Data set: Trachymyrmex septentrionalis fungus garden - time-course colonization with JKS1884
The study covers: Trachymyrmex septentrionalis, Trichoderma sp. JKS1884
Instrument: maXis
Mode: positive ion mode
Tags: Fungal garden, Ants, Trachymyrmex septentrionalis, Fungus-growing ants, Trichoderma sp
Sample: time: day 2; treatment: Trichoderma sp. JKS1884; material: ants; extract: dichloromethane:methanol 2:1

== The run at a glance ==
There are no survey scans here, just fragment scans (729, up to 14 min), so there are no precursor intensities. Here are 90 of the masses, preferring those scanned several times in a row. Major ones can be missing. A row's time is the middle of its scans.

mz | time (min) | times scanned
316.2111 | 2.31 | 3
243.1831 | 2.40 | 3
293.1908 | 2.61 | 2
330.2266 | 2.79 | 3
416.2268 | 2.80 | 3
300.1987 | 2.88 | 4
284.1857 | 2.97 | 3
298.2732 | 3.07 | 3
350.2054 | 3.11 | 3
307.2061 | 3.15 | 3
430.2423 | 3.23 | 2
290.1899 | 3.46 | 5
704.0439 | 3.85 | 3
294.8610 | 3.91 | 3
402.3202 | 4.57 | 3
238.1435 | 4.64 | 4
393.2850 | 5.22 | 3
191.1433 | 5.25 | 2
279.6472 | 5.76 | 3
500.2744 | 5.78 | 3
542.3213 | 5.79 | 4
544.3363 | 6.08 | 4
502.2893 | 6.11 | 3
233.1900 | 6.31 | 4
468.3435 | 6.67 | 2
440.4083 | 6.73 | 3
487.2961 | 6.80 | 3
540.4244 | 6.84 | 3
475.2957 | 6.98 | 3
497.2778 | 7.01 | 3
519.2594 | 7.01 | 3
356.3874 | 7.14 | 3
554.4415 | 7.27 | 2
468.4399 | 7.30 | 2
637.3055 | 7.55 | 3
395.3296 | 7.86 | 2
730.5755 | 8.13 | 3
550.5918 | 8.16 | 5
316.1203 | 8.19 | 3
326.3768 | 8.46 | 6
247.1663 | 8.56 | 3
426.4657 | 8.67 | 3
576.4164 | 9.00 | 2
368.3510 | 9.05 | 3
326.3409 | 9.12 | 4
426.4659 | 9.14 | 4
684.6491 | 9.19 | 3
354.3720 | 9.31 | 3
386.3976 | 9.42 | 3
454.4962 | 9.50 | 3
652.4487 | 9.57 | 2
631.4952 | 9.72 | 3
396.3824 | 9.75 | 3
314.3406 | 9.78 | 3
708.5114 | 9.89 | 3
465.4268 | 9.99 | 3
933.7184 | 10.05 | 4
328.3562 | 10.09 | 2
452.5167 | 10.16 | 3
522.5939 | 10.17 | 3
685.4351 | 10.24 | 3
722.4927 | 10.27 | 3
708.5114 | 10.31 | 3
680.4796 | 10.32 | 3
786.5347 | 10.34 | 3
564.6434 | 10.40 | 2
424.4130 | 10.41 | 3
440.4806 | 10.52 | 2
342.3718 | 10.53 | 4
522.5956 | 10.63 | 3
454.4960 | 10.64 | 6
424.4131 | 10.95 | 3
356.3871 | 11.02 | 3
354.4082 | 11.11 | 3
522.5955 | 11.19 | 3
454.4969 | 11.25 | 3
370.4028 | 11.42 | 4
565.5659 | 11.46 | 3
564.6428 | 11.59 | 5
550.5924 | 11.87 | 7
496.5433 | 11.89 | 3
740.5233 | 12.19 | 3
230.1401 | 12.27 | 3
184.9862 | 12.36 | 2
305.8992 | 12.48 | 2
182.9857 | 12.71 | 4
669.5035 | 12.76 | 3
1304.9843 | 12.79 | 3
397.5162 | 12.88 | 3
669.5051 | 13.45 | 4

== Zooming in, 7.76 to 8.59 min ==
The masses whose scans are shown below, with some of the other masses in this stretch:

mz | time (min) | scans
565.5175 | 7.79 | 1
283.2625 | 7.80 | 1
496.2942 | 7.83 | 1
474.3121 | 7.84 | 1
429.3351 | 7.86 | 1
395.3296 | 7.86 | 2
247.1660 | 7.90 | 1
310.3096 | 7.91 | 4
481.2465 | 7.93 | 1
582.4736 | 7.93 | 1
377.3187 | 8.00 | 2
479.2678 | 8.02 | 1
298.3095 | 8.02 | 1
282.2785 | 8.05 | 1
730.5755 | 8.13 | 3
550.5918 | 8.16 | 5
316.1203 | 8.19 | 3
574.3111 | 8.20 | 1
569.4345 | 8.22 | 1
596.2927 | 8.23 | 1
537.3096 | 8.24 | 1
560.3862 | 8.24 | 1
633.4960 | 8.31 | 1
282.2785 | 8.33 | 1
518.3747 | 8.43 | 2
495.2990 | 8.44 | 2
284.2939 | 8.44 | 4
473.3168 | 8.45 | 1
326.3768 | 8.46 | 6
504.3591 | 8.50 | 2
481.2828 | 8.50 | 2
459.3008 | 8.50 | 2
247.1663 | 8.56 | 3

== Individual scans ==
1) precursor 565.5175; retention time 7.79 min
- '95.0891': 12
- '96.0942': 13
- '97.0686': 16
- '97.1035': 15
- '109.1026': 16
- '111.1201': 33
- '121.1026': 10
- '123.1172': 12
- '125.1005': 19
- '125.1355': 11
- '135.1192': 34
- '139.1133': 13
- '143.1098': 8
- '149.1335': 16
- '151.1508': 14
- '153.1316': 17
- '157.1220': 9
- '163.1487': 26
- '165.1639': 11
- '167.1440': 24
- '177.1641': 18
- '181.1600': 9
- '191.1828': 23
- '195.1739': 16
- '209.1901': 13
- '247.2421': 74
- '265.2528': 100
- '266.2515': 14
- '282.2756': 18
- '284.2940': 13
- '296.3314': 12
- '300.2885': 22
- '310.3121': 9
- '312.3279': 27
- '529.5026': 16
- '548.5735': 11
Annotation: Ion formula C36H69O4+; adduct and structure open. Estimated probability 0.96. Likely class: Fatty Acyls. A better scan would help confirm this.
Peak formulas, by exact mass: 529.5026: C36H65O2+ | 265.2528: C18H33O+ | 247.2421: C18H31+ | 209.1901: C14H25O+ | 181.1600: C12H21O+ | 177.1641: C13H21+ | 167.1440: C11H19O+ | 165.1639: C12H21+ | 163.1487: C12H19+ | 149.1335: C11H17+ | 139.1133: C9H15O+ | 123.1172: C9H15+ | 121.1026: C9H13+ | 109.1026: C8H13+

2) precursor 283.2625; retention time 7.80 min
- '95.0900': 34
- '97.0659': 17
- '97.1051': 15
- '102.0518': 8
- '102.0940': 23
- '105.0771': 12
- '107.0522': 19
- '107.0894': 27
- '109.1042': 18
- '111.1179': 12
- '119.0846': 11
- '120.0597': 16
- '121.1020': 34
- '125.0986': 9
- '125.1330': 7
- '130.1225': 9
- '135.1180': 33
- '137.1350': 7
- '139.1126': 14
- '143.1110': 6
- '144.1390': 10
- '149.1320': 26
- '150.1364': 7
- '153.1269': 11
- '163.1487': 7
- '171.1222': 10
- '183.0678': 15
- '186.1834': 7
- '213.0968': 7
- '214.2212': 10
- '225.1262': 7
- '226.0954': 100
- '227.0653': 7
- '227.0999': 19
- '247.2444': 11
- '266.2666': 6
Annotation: Tentative composition C18H35O2+. A better scan would help confirm this. Much of the strong signal is not assigned to this ion.

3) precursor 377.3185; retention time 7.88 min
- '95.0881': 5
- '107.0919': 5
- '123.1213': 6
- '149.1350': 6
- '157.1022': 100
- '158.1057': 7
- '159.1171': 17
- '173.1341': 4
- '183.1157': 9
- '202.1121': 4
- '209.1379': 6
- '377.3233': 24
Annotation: Ion formula C28H41+; adduct and structure open. A better scan would help confirm this. Estimated probability 0.90.
Peak formulas, by exact mass: 377.3233: precursor | 173.1341: C13H17+ | 159.1171: C12H15+ | 157.1022: C12H13+

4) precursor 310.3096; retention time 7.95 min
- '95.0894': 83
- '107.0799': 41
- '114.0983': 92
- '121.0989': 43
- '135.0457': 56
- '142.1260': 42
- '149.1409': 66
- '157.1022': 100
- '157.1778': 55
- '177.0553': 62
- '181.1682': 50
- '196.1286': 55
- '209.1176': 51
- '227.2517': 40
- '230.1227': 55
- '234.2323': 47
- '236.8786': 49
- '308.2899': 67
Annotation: Tentative composition C20H40NO+. Much of the strong signal is not assigned to this ion.

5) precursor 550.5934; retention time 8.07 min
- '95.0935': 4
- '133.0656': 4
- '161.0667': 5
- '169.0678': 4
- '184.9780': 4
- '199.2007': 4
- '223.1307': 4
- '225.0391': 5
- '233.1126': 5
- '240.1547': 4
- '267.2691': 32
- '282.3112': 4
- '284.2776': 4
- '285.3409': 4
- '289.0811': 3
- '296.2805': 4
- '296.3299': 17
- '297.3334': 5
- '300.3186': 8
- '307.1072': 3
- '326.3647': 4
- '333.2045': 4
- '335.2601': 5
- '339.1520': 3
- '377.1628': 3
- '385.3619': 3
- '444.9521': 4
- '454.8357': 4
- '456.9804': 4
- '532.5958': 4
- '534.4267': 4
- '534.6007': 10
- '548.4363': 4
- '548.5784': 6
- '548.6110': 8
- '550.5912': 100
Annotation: Tentative composition C37H76NO+. A better scan would help confirm this.

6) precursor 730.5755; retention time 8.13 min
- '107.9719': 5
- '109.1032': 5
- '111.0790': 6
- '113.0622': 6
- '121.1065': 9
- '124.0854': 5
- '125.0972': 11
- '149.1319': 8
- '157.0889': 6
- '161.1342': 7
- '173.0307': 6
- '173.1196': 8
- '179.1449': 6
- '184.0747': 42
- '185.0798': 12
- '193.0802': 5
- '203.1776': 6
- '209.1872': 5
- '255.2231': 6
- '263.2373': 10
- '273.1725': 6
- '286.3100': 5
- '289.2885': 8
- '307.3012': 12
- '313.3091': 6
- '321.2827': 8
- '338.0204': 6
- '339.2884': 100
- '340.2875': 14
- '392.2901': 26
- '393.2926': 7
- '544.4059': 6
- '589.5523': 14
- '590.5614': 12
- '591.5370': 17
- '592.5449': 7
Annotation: Tentative composition C41H81NO7P+.

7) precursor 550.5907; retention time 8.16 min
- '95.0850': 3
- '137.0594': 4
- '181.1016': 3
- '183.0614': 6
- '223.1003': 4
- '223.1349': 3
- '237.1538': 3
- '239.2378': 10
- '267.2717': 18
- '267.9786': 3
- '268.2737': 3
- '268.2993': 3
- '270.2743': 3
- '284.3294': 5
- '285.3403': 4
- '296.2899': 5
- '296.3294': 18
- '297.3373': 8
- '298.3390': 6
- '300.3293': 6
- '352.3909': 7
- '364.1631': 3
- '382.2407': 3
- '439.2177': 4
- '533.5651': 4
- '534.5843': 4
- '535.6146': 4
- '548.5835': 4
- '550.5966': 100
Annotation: Tentative composition C37H76NO+.

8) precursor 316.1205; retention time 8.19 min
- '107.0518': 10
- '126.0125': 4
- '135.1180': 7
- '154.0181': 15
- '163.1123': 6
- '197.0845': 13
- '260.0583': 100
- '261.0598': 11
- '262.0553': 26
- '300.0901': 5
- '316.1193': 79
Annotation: Low-mass fragments fit 135.1180 C10H15+. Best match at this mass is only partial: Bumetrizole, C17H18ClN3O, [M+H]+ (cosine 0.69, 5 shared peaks).

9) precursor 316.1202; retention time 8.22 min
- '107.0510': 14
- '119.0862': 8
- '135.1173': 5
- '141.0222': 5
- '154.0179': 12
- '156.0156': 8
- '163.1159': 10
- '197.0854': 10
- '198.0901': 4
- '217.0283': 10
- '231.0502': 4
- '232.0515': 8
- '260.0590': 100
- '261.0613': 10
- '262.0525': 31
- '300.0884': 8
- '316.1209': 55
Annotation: Tentatively Bumetrizole, Cc1cc(-n2nc3ccc(Cl)cc3n2)c(O)c(C(C)(C)C)c1 (C17H18ClN3O, [M+H]+). Estimated probability 0.53. Likely class: Azoles. A better scan would help confirm this.
Peak formulas, by exact mass: 316.1209: precursor | 260.0590: C13H11ClN3O+ | 197.0854: C10H14ClN2+ | 154.0179: C6H5ClN3+ | 141.0222: C6H6ClN2+ | 135.1173: C10H15+ | 119.0862: C9H11+
Structure candidates for C17H18ClN3O [M+H]+, most likely first: 0.53 Bumetrizole, Cc1cc(-n2nc3ccc(Cl)cc3n2)c(O)c(C(C)(C)C)c1 | 0.47 something else

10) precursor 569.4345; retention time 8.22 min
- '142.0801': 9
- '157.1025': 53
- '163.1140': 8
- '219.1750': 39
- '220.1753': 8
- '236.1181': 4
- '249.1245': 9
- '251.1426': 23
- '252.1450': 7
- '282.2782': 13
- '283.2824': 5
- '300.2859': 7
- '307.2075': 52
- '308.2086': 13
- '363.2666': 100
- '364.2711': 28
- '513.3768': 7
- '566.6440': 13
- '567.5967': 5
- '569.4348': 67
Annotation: Low-mass fragments fit 157.1025 C12H13+. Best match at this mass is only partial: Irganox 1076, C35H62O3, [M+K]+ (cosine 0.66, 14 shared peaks).

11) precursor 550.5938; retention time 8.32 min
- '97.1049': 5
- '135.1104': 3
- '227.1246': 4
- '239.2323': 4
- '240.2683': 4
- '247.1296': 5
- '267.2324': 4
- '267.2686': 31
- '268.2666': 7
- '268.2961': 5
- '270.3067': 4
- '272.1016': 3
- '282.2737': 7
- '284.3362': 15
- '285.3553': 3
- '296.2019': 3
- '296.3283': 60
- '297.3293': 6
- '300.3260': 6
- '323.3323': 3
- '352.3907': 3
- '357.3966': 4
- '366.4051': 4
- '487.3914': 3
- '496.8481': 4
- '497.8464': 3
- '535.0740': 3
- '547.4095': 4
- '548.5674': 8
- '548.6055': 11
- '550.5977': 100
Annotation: Tentative composition C37H76NO+. A better scan would help confirm this.

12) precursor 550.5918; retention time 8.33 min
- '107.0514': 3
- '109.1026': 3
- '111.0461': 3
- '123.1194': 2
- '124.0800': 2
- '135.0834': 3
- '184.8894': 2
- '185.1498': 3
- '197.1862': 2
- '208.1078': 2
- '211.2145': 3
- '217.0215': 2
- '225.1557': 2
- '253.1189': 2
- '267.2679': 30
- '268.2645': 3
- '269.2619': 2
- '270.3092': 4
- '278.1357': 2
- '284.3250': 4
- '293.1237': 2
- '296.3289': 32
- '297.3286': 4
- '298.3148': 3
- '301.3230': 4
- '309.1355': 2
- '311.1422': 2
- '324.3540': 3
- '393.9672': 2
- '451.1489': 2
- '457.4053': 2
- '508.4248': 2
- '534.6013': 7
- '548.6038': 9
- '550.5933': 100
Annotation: Tentative composition C37H76NO+. A better scan would help confirm this.

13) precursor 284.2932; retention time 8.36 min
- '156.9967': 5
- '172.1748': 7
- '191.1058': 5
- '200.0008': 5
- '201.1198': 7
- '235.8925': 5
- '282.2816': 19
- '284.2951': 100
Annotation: Tentative composition C18H38NO+.

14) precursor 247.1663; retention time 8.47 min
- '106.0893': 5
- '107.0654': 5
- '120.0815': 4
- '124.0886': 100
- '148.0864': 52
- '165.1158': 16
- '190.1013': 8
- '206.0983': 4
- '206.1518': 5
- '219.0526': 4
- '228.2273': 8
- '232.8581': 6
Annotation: Ion formula C12H19N6+; adduct and structure open. A better scan would help confirm this. Estimated probability 0.95.
Peak formulas, by exact mass: 124.0886: C6H10N3+ | 120.0815: C8H10N+

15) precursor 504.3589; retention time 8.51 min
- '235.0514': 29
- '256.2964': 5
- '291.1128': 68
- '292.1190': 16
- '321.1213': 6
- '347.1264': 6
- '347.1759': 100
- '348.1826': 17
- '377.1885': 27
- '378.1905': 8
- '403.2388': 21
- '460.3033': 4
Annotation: Tentative composition C30H51NO3P+. A better scan would help confirm this.

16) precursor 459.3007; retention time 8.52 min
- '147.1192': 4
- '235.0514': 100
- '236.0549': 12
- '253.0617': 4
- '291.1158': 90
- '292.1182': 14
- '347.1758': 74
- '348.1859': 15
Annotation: Candidate ion formulas, none certain: C30H39N2O2+, score 0.16.

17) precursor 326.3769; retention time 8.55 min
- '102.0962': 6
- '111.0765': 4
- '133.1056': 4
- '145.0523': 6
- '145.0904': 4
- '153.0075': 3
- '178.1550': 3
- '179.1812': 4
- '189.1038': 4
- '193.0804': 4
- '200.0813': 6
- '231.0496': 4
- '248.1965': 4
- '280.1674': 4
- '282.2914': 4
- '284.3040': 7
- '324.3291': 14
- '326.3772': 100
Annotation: Ion formula C22H48N+; adduct and structure open. A better scan would help confirm this.

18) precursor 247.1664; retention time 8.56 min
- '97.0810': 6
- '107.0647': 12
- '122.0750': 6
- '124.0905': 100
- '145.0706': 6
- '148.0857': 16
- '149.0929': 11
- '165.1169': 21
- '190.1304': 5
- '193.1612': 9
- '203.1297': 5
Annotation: Ion formula C12H19N6+; adduct and structure open. A better scan would help confirm this. Much of the strong signal is not assigned to this ion.

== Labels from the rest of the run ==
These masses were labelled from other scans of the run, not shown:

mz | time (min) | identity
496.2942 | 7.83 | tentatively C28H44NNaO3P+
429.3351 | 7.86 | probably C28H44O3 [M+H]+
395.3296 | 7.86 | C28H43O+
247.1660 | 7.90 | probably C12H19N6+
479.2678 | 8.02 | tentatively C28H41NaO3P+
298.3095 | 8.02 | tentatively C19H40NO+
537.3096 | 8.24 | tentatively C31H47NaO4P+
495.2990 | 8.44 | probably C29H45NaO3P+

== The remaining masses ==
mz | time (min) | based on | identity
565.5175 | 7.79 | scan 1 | probably C36H69O4+
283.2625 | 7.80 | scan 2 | tentatively C18H35O2+ (the spectrum may be mixed)
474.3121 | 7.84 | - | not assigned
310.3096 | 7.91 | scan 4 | tentatively C20H40NO+ (the spectrum may be mixed)
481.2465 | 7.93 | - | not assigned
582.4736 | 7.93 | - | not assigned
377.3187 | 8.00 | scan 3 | probably C28H41+
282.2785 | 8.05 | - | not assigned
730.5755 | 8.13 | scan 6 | tentatively C41H81NO7P+
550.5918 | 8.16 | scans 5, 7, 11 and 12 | tentatively C37H76NO+
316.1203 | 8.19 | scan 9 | tentatively Bumetrizole, C17H18ClN3O [M+H]+, usually a lab contaminant
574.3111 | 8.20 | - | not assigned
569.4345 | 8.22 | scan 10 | not assigned
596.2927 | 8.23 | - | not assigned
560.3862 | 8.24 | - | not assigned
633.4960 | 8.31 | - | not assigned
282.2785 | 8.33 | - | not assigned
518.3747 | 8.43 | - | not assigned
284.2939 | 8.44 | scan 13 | tentatively C18H38NO+
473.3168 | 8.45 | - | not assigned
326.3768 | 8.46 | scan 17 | probably C22H48N+
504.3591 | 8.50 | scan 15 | tentatively C30H51NO3P+
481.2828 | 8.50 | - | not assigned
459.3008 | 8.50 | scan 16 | not assigned
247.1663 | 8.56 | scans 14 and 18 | probably C12H19N6+